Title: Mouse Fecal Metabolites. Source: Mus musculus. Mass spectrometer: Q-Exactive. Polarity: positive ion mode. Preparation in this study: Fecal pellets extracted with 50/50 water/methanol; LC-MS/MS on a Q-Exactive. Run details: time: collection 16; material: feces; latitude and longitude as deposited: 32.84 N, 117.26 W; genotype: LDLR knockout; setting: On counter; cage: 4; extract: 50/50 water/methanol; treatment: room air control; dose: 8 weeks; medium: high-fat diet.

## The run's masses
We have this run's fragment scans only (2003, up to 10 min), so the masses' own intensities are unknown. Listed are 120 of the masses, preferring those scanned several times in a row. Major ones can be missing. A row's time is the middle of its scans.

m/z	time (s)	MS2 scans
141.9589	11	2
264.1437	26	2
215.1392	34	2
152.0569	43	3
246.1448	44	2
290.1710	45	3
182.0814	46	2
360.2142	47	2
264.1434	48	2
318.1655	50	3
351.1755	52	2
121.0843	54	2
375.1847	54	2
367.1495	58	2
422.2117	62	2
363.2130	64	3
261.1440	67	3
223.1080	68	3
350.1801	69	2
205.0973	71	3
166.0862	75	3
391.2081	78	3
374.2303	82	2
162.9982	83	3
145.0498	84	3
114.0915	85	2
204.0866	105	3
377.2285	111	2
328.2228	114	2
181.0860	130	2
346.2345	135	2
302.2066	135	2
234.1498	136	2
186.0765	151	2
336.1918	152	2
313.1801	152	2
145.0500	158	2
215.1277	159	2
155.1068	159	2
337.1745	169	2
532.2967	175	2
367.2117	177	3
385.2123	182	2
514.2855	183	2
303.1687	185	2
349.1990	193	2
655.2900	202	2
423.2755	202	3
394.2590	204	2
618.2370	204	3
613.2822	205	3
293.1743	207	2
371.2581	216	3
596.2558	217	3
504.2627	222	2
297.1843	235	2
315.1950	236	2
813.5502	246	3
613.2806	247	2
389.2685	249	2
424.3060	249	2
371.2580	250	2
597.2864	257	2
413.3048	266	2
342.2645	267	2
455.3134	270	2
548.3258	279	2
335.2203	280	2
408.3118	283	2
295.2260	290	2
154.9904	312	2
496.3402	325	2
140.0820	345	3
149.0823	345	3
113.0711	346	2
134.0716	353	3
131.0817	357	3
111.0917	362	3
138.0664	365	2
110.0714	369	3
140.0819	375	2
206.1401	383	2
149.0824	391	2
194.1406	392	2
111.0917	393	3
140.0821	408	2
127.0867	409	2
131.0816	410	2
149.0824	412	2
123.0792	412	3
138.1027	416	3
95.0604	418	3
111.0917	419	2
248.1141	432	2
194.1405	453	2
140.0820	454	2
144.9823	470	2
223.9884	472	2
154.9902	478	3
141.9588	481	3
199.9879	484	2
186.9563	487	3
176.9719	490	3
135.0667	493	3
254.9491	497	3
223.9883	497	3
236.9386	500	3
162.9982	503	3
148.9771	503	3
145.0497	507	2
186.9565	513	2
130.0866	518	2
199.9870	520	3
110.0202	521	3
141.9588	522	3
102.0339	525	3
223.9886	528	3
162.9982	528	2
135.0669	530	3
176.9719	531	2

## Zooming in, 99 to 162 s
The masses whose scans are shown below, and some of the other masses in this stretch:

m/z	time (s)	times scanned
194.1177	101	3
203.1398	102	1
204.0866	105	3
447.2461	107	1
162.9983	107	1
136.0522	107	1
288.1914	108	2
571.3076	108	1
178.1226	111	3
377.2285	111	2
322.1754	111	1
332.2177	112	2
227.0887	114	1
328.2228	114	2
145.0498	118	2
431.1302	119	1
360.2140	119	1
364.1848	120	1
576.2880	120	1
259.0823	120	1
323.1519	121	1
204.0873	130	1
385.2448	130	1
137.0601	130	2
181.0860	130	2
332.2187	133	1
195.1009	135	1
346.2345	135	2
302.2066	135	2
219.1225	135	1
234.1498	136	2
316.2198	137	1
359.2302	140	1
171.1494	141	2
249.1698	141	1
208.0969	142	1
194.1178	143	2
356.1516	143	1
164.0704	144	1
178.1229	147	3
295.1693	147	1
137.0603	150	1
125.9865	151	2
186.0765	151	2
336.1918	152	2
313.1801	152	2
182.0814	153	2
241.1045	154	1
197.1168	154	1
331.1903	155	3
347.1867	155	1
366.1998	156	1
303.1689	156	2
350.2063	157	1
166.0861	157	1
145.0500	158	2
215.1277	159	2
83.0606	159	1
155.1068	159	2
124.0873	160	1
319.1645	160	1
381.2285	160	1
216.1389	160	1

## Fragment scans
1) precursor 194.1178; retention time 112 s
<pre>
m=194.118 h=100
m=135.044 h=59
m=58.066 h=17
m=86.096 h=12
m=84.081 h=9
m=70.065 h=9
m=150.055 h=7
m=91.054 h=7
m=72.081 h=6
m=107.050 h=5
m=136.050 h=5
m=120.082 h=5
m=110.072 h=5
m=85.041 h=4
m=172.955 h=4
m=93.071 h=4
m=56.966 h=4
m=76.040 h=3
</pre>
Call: Ion formula C11H16NO2+; adduct and structure open. (p = 1.00).
Annotated peaks:
  m/z 58.066 C3H8N+ (loss of C8H8O2)
  m/z 70.065 C4H8N+ (loss of C7H8O2)
  m/z 72.081 C4H10N+ (loss of C7H6O2)
  m/z 76.040 C2H6NO2+ (loss of C9H10)
  m/z 84.081 C5H10N+ (loss of C6H6O2)
  m/z 86.096 C5H12N+ (loss of C6H4O2)
  m/z 91.054 C7H7+ (loss of C4H9NO2)
  m/z 93.071 C7H9+ (loss of C4H7NO2)
  m/z 107.050 C7H7O+ (loss of C4H9NO)
  m/z 135.044 C8H7O2+ (loss of C3H9N)
  m/z 150.055 C8H8NO2+ (loss of C3H8)
  m/z 194.118 C11H16NO2+ precursor
Possible structures (probability):
  0.20 isoproterenol, CC(C)NCC(O)c1ccc(O)c(O)c1 as [M+H-H2O]+
  0.04 2-phenyl-2-(propylamino)acetic acid, CCCNC(C(=O)O)c1ccccc1 as [M+H]+
  0.03 (4-carboxyphenyl)methyl-trimethylazanium, C[N+](C)(C)Cc1ccc(C(=O)O)cc1 as [M]+
  0.73 other

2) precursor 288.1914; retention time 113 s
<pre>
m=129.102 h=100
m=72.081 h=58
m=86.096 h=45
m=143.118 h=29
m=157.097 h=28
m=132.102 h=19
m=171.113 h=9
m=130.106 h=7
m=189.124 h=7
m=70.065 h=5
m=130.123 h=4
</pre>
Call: C13H26N3O4+; most likely C13H25N3O4 as [M+H]+. No structure assigned. (p = 0.97). Class: Carboxylic acids and derivatives.
Annotated peaks:
  m/z 70.065 C4H8N+
  m/z 72.081 C4H10N+
  m/z 86.096 C5H12N+
  m/z 129.102 C6H13N2O+ (loss of C7H13NO3)
  m/z 130.123 C7H16NO+ (loss of C6H10N2O3)
  m/z 132.102 C6H14NO2+ (loss of C7H12N2O2)
  m/z 143.118 C7H15N2O+ (loss of C6H11NO3)
  m/z 157.097 C7H13N2O2+ (loss of C6H13NO2)
  m/z 171.113 C8H15N2O2+ (loss of C5H11NO2)
  m/z 189.124 C8H17N2O3+ (loss of C5H9NO)
Possible structures for C13H25N3O4 [M+H]+ (probability):
  0.32 Gly-Val-Leu, CC(C)CC(NC(=O)C(NC(=O)CN)C(C)C)C(=O)O
  0.07 Gly-Val-Ile, CCC(C)C(NC(=O)C(NC(=O)CN)C(C)C)C(=O)O
  0.61 other

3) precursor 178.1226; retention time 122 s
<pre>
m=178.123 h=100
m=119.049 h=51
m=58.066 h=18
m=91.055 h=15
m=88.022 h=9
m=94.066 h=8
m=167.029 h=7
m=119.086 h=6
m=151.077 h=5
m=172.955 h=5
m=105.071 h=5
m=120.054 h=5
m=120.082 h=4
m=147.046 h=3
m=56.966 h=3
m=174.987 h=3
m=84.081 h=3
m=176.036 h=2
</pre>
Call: C11H16NO+; most likely C11H15NO as [M+H]+. No structure assigned. (p = 0.97).
Annotated peaks:
  m/z 58.066 C3H8N+ (loss of C8H8O)
  m/z 84.081 C5H10N+ (loss of C6H6O)
  m/z 91.055 C7H7+ (loss of C4H9NO)
  m/z 94.066 C6H8N+ (loss of C5H8O)
  m/z 105.071 C8H9+ (loss of C3H7NO)
  m/z 119.049 C8H7O+ (loss of C3H9N)
  m/z 119.086 C9H11+ (loss of C2H5NO)
  m/z 178.123 C11H16NO+ precursor

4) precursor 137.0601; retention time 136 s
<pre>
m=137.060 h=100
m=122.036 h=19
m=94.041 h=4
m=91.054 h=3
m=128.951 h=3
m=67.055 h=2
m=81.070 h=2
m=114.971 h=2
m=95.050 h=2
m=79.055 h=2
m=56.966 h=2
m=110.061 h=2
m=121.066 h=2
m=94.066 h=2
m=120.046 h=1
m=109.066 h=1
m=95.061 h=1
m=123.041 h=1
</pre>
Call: Ion formula C8H9O2+; adduct and structure open. (p = 0.98).
Annotated peaks:
  m/z 67.055 C5H7+ (loss of C3H2O2)
  m/z 79.055 C6H7+ (loss of C2H2O2)
  m/z 81.070 C6H9+ (loss of C2O2)
  m/z 91.054 C7H7+ (loss of CH2O2)
  m/z 94.041 C6H6O+•
  m/z 95.050 C6H7O+ (loss of C2H2O)
  m/z 109.066 C7H9O+ (loss of CO)
  m/z 122.036 C7H6O2+•
  m/z 137.060 C8H9O2+ precursor

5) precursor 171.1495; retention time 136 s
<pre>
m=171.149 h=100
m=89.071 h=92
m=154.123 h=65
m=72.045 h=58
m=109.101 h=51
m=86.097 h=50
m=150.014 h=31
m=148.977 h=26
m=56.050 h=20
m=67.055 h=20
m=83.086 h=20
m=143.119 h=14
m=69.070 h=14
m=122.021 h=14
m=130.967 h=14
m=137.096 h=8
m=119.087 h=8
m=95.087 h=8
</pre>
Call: C9H19N2O+; most likely C9H18N2O as [M+H]+. No structure assigned. (p = 0.91).
Annotated peaks:
  m/z 56.050 C3H6N+ (loss of C6H13NO)
  m/z 67.055 C5H7+ (loss of C4H12N2O)
  m/z 69.070 C5H9+ (loss of C4H10N2O)
  m/z 72.045 C3H6NO+ (loss of C6H13N)
  m/z 83.086 C6H11+ (loss of C3H8N2O)
  m/z 86.097 C5H12N+ (loss of C4H7NO)
  m/z 89.071 C3H9N2O+ (loss of C6H10)
  m/z 95.087 C7H11+ (loss of C2H8N2O)
  m/z 109.101 C8H13+ (loss of CH6N2O)
  m/z 143.119 C7H15N2O+ (loss of C2H4)
  m/z 154.123 C9H16NO+ (loss of NH3)
  m/z 171.149 C9H19N2O+ precursor

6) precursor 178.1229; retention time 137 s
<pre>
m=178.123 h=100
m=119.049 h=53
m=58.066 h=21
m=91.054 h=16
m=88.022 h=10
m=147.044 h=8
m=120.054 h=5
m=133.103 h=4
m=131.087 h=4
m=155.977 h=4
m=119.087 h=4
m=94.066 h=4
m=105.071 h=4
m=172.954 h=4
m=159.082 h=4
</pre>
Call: C11H16NO+; most likely C11H15NO as [M+H]+. No structure assigned. (p = 0.97).
Annotated peaks:
  m/z 58.066 C3H8N+ (loss of C8H8O)
  m/z 91.054 C7H7+ (loss of C4H9NO)
  m/z 94.066 C6H8N+ (loss of C5H8O)
  m/z 105.071 C8H9+ (loss of C3H7NO)
  m/z 119.049 C8H7O+ (loss of C3H9N)
  m/z 178.123 C11H16NO+ precursor

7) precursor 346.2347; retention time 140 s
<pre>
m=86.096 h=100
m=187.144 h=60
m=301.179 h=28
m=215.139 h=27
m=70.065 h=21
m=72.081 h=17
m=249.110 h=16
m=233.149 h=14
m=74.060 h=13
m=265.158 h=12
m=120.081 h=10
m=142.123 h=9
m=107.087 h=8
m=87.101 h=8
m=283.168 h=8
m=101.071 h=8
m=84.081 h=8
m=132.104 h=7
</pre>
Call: C16H32N3O5+; most likely C16H31N3O5 as [M+H]+. No structure assigned. (p = 0.93). Class: Polypeptides.
Annotated peaks:
  m/z 70.065 C4H8N+
  m/z 72.081 C4H10N+
  m/z 74.060 C3H8NO+
  m/z 84.081 C5H10N+
  m/z 86.096 C5H12N+
  m/z 101.071 C4H9N2O+
  m/z 107.087 C8H11+
  m/z 120.081 C8H10N+
  m/z 142.123 C8H16NO+
  m/z 187.144 C9H19N2O2+ (loss of C7H13NO3)
  m/z 215.139 C10H19N2O3+ (loss of C6H13NO2)
  m/z 233.149 C10H21N2O4+ (loss of C6H11NO)
Possible structures for C16H31N3O5 [M+H]+ (probability):
  0.18 Thr-Ile-Ile, CCC(C)C(NC(=O)C(NC(=O)C(N)C(C)O)C(C)CC)C(=O)O
  0.05 Thr-Leu-Ile, CCC(C)C(NC(=O)C(CC(C)C)NC(=O)C(N)C(C)O)C(=O)O
  0.04 Thr-Ile-Leu, CCC(C)C(NC(=O)C(N)C(C)O)C(=O)NC(CC(C)C)C(=O)O
  0.73 other

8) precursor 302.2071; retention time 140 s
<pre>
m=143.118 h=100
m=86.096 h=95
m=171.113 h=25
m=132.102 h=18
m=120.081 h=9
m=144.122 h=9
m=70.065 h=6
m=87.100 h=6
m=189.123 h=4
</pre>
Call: C14H28N3O4+; most likely C14H27N3O4 as [M+H]+. No structure assigned. (p = 0.98).
Annotated peaks:
  m/z 70.065 C4H8N+
  m/z 86.096 C5H12N+
  m/z 120.081 C8H10N+
  m/z 132.102 C6H14NO2+ (loss of C8H14N2O2)
  m/z 143.118 C7H15N2O+ (loss of C7H13NO3)
  m/z 171.113 C8H15N2O2+ (loss of C6H13NO2)
  m/z 189.123 C8H17N2O3+ (loss of C6H11NO)
Possible structures for C14H27N3O4 [M+H]+ (probability):
  0.17 Gly-Ile-Ile, CCC(C)C(NC(=O)C(NC(=O)CN)C(C)CC)C(=O)O
  0.05 Gly-Leu-Ile, CCC(C)C(NC(=O)C(CC(C)C)NC(=O)CN)C(=O)O
  0.04 Gly-Ile-Leu, CCC(C)C(NC(=O)CN)C(=O)NC(CC(C)C)C(=O)O
  0.74 other

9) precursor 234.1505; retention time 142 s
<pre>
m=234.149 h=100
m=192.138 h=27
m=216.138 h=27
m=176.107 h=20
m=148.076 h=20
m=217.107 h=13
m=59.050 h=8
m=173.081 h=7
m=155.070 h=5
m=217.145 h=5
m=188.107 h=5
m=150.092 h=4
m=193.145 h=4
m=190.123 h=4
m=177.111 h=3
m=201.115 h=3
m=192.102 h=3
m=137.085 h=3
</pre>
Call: Ion formula C14H20NO2+; adduct and structure open. (p = 0.97).
Annotated peaks:
  m/z 59.050 C3H7O+ (loss of C11H13NO)
  m/z 148.076 C9H10NO+ (loss of C5H10O)
  m/z 150.092 C9H12NO+ (loss of C5H8O)
  m/z 176.107 C11H14NO+ (loss of C3H6O)
  m/z 188.107 C12H14NO+ (loss of C2H6O)
  m/z 190.123 C12H16NO+ (loss of C2H4O)
  m/z 192.102 C11H14NO2+ (loss of C3H6)
  m/z 192.138 C12H18NO+ (loss of C2H2O)
  m/z 193.145 C12H19NO+•
  m/z 201.115 C13H15NO+•
  m/z 216.138 C14H18NO+ (loss of H2O)
  m/z 217.145 C14H19NO+•
  m/z 234.149 C14H20NO2+ precursor

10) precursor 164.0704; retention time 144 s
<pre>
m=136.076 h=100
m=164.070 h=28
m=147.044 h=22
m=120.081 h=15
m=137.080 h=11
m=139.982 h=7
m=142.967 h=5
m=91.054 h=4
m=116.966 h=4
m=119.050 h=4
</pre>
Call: [M+H-H2O]+ of C9H11NO3; a weak lead is Tyrosine, NC(Cc1ccc(O)cc1)C(=O)O or something close to it. (p = 0.57).
Annotated peaks:
  m/z 91.054 C7H7+ (loss of C2H3NO2)
  m/z 119.050 C8H7O+ (loss of CH3NO)
  m/z 120.081 C8H10N+ (loss of CO2)
  m/z 136.076 C8H10NO+ (loss of CO)
  m/z 147.044 C9H7O2+ (loss of NH3)
  m/z 164.070 C9H10NO2+ precursor
Possible structures for C9H11NO3 [M+H-H2O]+ (probability):
  0.07 Tyrosine, NC(Cc1ccc(O)cc1)C(=O)O
  0.03 3-Hydroxyphenylalanine, NC(Cc1cccc(O)c1)C(=O)O
  0.90 other

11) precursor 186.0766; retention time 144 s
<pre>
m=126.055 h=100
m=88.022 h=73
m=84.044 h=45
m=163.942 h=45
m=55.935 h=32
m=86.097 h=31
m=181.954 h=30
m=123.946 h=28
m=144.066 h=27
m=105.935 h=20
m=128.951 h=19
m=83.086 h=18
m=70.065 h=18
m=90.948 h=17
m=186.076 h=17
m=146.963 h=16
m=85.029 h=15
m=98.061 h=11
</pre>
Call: Ion formula C8H12NO4+; adduct and structure open.

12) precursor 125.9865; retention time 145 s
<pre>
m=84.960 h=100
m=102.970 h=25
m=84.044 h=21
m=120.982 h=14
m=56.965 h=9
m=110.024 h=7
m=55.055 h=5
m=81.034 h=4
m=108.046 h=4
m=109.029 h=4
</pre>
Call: Reads as calcium adduct ion (CaC3H4NO2+). (p = 0.65)

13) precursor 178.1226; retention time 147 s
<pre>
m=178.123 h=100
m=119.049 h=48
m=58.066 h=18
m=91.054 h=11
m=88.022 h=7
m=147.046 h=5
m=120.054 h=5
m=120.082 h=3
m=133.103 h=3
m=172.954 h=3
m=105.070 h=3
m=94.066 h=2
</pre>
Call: Ion formula C11H16NO+; adduct and structure open. (p = 1.00).
Annotated peaks:
  m/z 58.066 C3H8N+ (loss of C8H8O)
  m/z 91.054 C7H7+ (loss of C4H9NO)
  m/z 94.066 C6H8N+ (loss of C5H8O)
  m/z 105.070 C8H9+ (loss of C3H7NO)
  m/z 119.049 C8H7O+ (loss of C3H9N)
  m/z 178.123 C11H16NO+ precursor
Possible structures for C11H16NO [M]+ (probability):
  0.27 (3-formylphenyl)methyl-trimethylazanium, C[N+](C)(C)Cc1cccc(C=O)c1
  0.27 (2-formylphenyl)methyl-trimethylazanium, C[N+](C)(C)Cc1ccccc1C=O
  0.16 trimethyl(phenacyl)azanium, C[N+](C)(C)CC(=O)c1ccccc1
  0.04 (4-formylphenyl)methyl-trimethylazanium, C[N+](C)(C)Cc1ccc(C=O)cc1
  0.26 other

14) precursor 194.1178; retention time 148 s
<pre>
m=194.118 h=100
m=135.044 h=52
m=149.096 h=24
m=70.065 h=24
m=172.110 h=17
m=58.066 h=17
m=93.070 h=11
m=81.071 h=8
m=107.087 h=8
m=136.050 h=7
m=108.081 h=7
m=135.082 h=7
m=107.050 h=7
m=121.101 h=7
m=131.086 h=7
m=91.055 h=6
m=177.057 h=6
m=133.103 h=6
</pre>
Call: C11H16NO2+; most likely C11H15NO2 as [M+H]+. No structure assigned. (p = 0.85).
Annotated peaks:
  m/z 58.066 C3H8N+ (loss of C8H8O2)
  m/z 70.065 C4H8N+ (loss of C7H8O2)
  m/z 81.071 C6H9+ (loss of C5H7NO2)
  m/z 91.055 C7H7+ (loss of C4H9NO2)
  m/z 93.070 C7H9+ (loss of C4H7NO2)
  m/z 107.050 C7H7O+ (loss of C4H9NO)
  m/z 107.087 C8H11+ (loss of C3H5NO2)
  m/z 108.081 C7H10N+ (loss of C4H6O2)
  m/z 121.101 C9H13+ (loss of C2H3NO2)
  m/z 131.086 C10H11+ (loss of CH5NO2)
  m/z 135.044 C8H7O2+ (loss of C3H9N)
  m/z 149.096 C10H13O+ (loss of CH3NO)
  m/z 194.118 C11H16NO2+ precursor
Possible structures for C11H15NO2 [M+H]+ (probability):
  0.15 3,4-Methylenedioxy-N-methylamphetamine (MDMA), CNC(C)Cc1ccc2c(c1)OCO2
  0.85 other

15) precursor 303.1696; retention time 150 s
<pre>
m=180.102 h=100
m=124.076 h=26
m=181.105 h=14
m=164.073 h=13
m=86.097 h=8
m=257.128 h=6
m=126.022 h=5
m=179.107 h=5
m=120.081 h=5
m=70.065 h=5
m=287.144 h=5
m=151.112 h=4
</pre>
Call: Tentative composition C17H23N2O3+. (p = 0.53).
Annotated peaks:
  m/z 70.065 C4H8N+
  m/z 86.097 C5H12N+
  m/z 120.081 C8H10N+ (loss of C9H13NO3)
  m/z 124.076 C7H10NO+ (loss of C10H13NO2)
  m/z 151.112 C10H15O+ (loss of C7H8N2O2)
  m/z 179.107 C11H15O2+ (loss of C6H8N2O)
  m/z 180.102 C10H14NO2+ (loss of C7H9NO)
  m/z 257.128 C15H17N2O2+ (loss of C2H6O)

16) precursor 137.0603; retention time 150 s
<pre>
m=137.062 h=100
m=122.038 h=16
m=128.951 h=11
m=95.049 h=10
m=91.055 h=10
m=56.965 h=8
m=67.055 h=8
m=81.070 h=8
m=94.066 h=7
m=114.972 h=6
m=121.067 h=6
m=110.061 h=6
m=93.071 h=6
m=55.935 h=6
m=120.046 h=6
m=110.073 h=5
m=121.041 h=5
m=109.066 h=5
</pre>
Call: Losses from the precursor: CO to 109.066, C2H2O to 95.049, CO2 to 93.071, CH2O2 to 91.055. By mass alone: 93.071 C7H9+, 91.055 C7H7+, 81.070 C6H9+, 67.055 C5H7+. Commonly read as 91.055 (benzyl or tropylium), though other structures fit. No formula scored well. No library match.

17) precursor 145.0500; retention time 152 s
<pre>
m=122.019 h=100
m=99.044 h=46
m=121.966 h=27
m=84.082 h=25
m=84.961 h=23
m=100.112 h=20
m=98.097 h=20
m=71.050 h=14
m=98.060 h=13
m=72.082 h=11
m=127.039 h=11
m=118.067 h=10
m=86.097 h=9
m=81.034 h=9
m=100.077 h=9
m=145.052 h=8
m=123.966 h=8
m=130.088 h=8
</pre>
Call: Losses from the precursor: H2O to 127.039, CH2O2 to 99.044, C2H2O3 to 71.050. By mass alone: 71.050 C4H7O+. No formula scored well. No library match.

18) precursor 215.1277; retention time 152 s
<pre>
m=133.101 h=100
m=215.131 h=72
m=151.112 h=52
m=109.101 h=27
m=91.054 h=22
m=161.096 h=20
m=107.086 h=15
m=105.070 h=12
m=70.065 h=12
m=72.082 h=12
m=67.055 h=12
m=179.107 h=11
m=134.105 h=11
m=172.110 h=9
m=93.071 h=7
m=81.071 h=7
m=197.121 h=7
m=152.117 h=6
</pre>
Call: Losses from the precursor: 2 H2O to 179.107, 3 H2O to 161.096, CH2O2 + H2O to 151.112. By mass alone: 109.101 C8H13+, 107.086 C8H11+, 93.071 C7H9+, 81.071 C6H9+, 72.082 C4H10N+, 70.065 C4H8N+, 67.055 C5H7+. No formula scored well. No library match.

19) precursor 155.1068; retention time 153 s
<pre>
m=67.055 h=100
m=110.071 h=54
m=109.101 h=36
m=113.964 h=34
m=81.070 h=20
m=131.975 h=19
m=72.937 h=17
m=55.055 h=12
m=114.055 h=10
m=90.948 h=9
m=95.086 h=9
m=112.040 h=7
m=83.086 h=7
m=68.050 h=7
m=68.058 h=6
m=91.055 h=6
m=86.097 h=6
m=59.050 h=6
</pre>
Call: C9H15O2+; most likely C9H14O2 as [M+H]+. No structure assigned. (p = 0.85).
Annotated peaks:
  m/z 55.055 C4H7+ (loss of C5H8O2)
  m/z 59.050 C3H7O+ (loss of C6H8O)
  m/z 67.055 C5H7+ (loss of C4H8O2)
  m/z 81.070 C6H9+ (loss of C3H6O2)
  m/z 83.086 C6H11+ (loss of C3H4O2)
  m/z 91.055 C7H7+
  m/z 95.086 C7H11+ (loss of C2H4O2)
  m/z 109.101 C8H13+ (loss of CH2O2)

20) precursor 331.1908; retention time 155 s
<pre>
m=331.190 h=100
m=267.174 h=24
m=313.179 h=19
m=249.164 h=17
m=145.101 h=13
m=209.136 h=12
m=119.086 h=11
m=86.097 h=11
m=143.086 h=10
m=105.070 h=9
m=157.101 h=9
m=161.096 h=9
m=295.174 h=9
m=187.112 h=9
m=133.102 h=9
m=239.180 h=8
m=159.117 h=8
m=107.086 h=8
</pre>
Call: Losses from the precursor: H2O to 313.179, CH2O2 + H2O to 267.174. By mass alone: 159.117 C12H15+, 157.101 C12H13+, 145.101 C11H13+, 143.086 C11H11+, 133.102 C10H13+, 119.086 C9H11+, 107.086 C8H11+, 105.070 C8H9+, 86.097 C5H12N+. Commonly read as 86.097 (leucine or isoleucine immonium), though other structures fit. No formula scored well. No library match.

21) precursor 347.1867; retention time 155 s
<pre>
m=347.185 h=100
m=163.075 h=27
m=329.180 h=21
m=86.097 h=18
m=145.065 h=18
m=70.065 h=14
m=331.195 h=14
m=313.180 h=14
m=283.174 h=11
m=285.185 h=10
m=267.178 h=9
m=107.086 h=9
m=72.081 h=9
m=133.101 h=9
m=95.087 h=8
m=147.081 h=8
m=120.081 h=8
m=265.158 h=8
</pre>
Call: By mass alone: 133.101 C10H13+, 120.081 C8H10N+, 107.086 C8H11+, 95.087 C7H11+, 86.097 C5H12N+, 72.081 C4H10N+, 70.065 C4H8N+. Commonly read as 120.081 (phenylalanine immonium), 86.097 (leucine or isoleucine immonium), 70.065 (proline immonium), though other structures fit. Candidate ion formulas, none certain: C19H28N2O2P+ 0.13; C20H28ClN2O+ 0.08. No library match.

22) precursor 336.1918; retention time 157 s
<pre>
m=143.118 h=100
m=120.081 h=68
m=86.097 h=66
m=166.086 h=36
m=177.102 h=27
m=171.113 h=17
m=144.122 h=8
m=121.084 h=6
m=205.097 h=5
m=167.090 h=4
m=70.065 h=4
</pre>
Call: [M+H]+ of C17H25N3O4; a weak lead is Gly-Leu-Phe, CC(C)CC(NC(=O)CN)C(=O)NC(Cc1ccccc1)C(=O)O or something close to it. (p = 0.52). Class: Carboxylic acids and derivatives.
Annotated peaks:
  m/z 70.065 C4H8N+
  m/z 86.097 C5H12N+
  m/z 120.081 C8H10N+
  m/z 143.118 C7H15N2O+ (loss of C10H11NO3)
  m/z 166.086 C9H12NO2+ (loss of C8H14N2O2)
  m/z 171.113 C8H15N2O2+ (loss of C9H11NO2)
  m/z 177.102 C10H13N2O+ (loss of C7H13NO3)
  m/z 205.097 C11H13N2O2+ (loss of C6H13NO2)
Possible structures for C17H25N3O4 [M+H]+ (probability):
  0.29 Gly-Leu-Phe, CC(C)CC(NC(=O)CN)C(=O)NC(Cc1ccccc1)C(=O)O
  0.05 Gly-Phe-Leu, CC(C)CC(NC(=O)C(Cc1ccccc1)NC(=O)CN)C(=O)O
  0.05 Gly-Phe-Ile, CCC(C)C(NC(=O)C(Cc1ccccc1)NC(=O)CN)C(=O)O
  0.05 Gly-Ile-Phe, CCC(C)C(NC(=O)CN)C(=O)NC(Cc1ccccc1)C(=O)O
  0.56 other

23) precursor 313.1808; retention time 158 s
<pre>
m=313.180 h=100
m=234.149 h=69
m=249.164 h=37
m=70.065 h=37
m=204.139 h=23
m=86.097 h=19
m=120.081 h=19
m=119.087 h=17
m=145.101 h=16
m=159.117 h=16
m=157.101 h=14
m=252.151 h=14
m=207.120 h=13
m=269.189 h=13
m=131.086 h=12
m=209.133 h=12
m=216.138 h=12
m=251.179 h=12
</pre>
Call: Losses from the precursor: CH2O2 + H2O to 249.164. By mass alone: 159.117 C12H15+, 157.101 C12H13+, 145.101 C11H13+, 131.086 C10H11+, 120.081 C8H10N+, 86.097 C5H12N+, 70.065 C4H8N+. Commonly read as 120.081 (phenylalanine immonium), 86.097 (leucine or isoleucine immonium), 70.065 (proline immonium), though other structures fit. No formula scored well. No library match.

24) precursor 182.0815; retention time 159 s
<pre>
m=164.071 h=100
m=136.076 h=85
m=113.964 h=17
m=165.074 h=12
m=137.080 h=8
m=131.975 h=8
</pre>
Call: C9H12NO3+; most likely C9H11NO3 as [M+H]+. No structure assigned. (p = 0.90).
Annotated peaks:
  m/z 136.076 C8H10NO+ (loss of CH2O2)
  m/z 164.071 C9H10NO2+ (loss of H2O)

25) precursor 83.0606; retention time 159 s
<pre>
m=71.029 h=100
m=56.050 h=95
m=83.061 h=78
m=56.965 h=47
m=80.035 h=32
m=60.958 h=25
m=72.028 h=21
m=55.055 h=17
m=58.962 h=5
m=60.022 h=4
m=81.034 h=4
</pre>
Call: Ion formula C4H7N2+; adduct and structure open. This scan alone may not settle the call. Some main peaks are unassigned, so the spectrum may be mixed.

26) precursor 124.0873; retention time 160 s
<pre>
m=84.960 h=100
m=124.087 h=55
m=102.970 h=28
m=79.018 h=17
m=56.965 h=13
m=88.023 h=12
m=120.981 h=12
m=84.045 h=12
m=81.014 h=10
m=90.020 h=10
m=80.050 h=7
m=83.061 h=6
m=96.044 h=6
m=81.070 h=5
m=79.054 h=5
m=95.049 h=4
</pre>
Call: Tentative composition C6H10N3+. The call may need more than this one scan. Some main peaks are unassigned, so the spectrum may be mixed.

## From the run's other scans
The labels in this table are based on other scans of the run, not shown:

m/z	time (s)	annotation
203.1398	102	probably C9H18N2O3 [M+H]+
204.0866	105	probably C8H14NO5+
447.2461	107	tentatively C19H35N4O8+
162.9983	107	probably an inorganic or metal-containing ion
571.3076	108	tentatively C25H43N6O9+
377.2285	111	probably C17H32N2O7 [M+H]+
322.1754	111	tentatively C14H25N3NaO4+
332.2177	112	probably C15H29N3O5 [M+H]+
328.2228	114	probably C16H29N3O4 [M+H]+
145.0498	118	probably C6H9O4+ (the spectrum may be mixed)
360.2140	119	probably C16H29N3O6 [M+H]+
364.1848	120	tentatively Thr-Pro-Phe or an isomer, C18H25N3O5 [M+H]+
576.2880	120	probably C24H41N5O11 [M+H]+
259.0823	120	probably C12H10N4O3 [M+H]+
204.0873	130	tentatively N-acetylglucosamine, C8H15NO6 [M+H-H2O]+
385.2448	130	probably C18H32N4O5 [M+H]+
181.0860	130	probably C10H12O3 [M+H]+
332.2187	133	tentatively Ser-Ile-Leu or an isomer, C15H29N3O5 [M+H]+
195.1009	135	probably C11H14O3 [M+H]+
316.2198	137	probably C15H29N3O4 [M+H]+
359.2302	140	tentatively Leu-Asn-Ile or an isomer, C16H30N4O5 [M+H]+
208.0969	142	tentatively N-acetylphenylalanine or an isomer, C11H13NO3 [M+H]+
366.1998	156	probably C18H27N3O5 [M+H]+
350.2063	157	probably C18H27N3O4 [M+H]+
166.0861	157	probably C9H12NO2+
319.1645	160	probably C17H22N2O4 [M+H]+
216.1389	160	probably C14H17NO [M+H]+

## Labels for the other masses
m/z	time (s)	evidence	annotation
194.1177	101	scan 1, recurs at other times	C11H16NO2+ (perhaps background, or a peak's tail)
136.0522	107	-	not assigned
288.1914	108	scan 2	probably C13H25N3O4 [M+H]+
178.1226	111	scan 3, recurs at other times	probably C11H15NO [M+H]+ (perhaps background, or a peak's tail)
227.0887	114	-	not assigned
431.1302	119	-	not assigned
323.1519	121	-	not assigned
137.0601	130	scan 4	C8H9O2+
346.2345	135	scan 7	probably C16H31N3O5 [M+H]+
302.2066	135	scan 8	probably C14H27N3O4 [M+H]+
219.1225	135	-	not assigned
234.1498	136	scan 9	C14H20NO2+
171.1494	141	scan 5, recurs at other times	probably C9H18N2O [M+H]+ (perhaps background, or a peak's tail)
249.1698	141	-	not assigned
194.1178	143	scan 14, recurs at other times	probably C11H15NO2 [M+H]+ (perhaps background, or a peak's tail)
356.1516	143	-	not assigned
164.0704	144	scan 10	tentatively Tyrosine or an isomer, C9H11NO3 [M+H-H2O]+
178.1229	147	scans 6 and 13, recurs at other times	probably C11H15NO [M+H]+ (perhaps background, or a peak's tail)
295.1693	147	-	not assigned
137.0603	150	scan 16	not assigned
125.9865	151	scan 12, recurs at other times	probably a calcium adduct ion (perhaps background, or a peak's tail)
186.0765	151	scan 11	probably C8H12NO4+
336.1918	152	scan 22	tentatively Gly-Leu-Phe or an isomer, C17H25N3O4 [M+H]+
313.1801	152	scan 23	not assigned
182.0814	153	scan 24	probably C9H11NO3 [M+H]+
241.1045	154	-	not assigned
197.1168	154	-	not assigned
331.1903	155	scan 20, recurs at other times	not assigned (perhaps background, or a peak's tail)
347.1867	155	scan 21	not assigned
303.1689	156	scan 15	tentatively C17H23N2O3+
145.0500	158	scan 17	not assigned
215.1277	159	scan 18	not assigned
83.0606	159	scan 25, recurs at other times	probably C4H7N2+ (the spectrum may be mixed) (perhaps background, or a peak's tail)
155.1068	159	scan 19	probably C9H14O2 [M+H]+
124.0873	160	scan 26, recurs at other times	tentatively C6H10N3+ (the spectrum may be mixed) (perhaps background, or a peak's tail)
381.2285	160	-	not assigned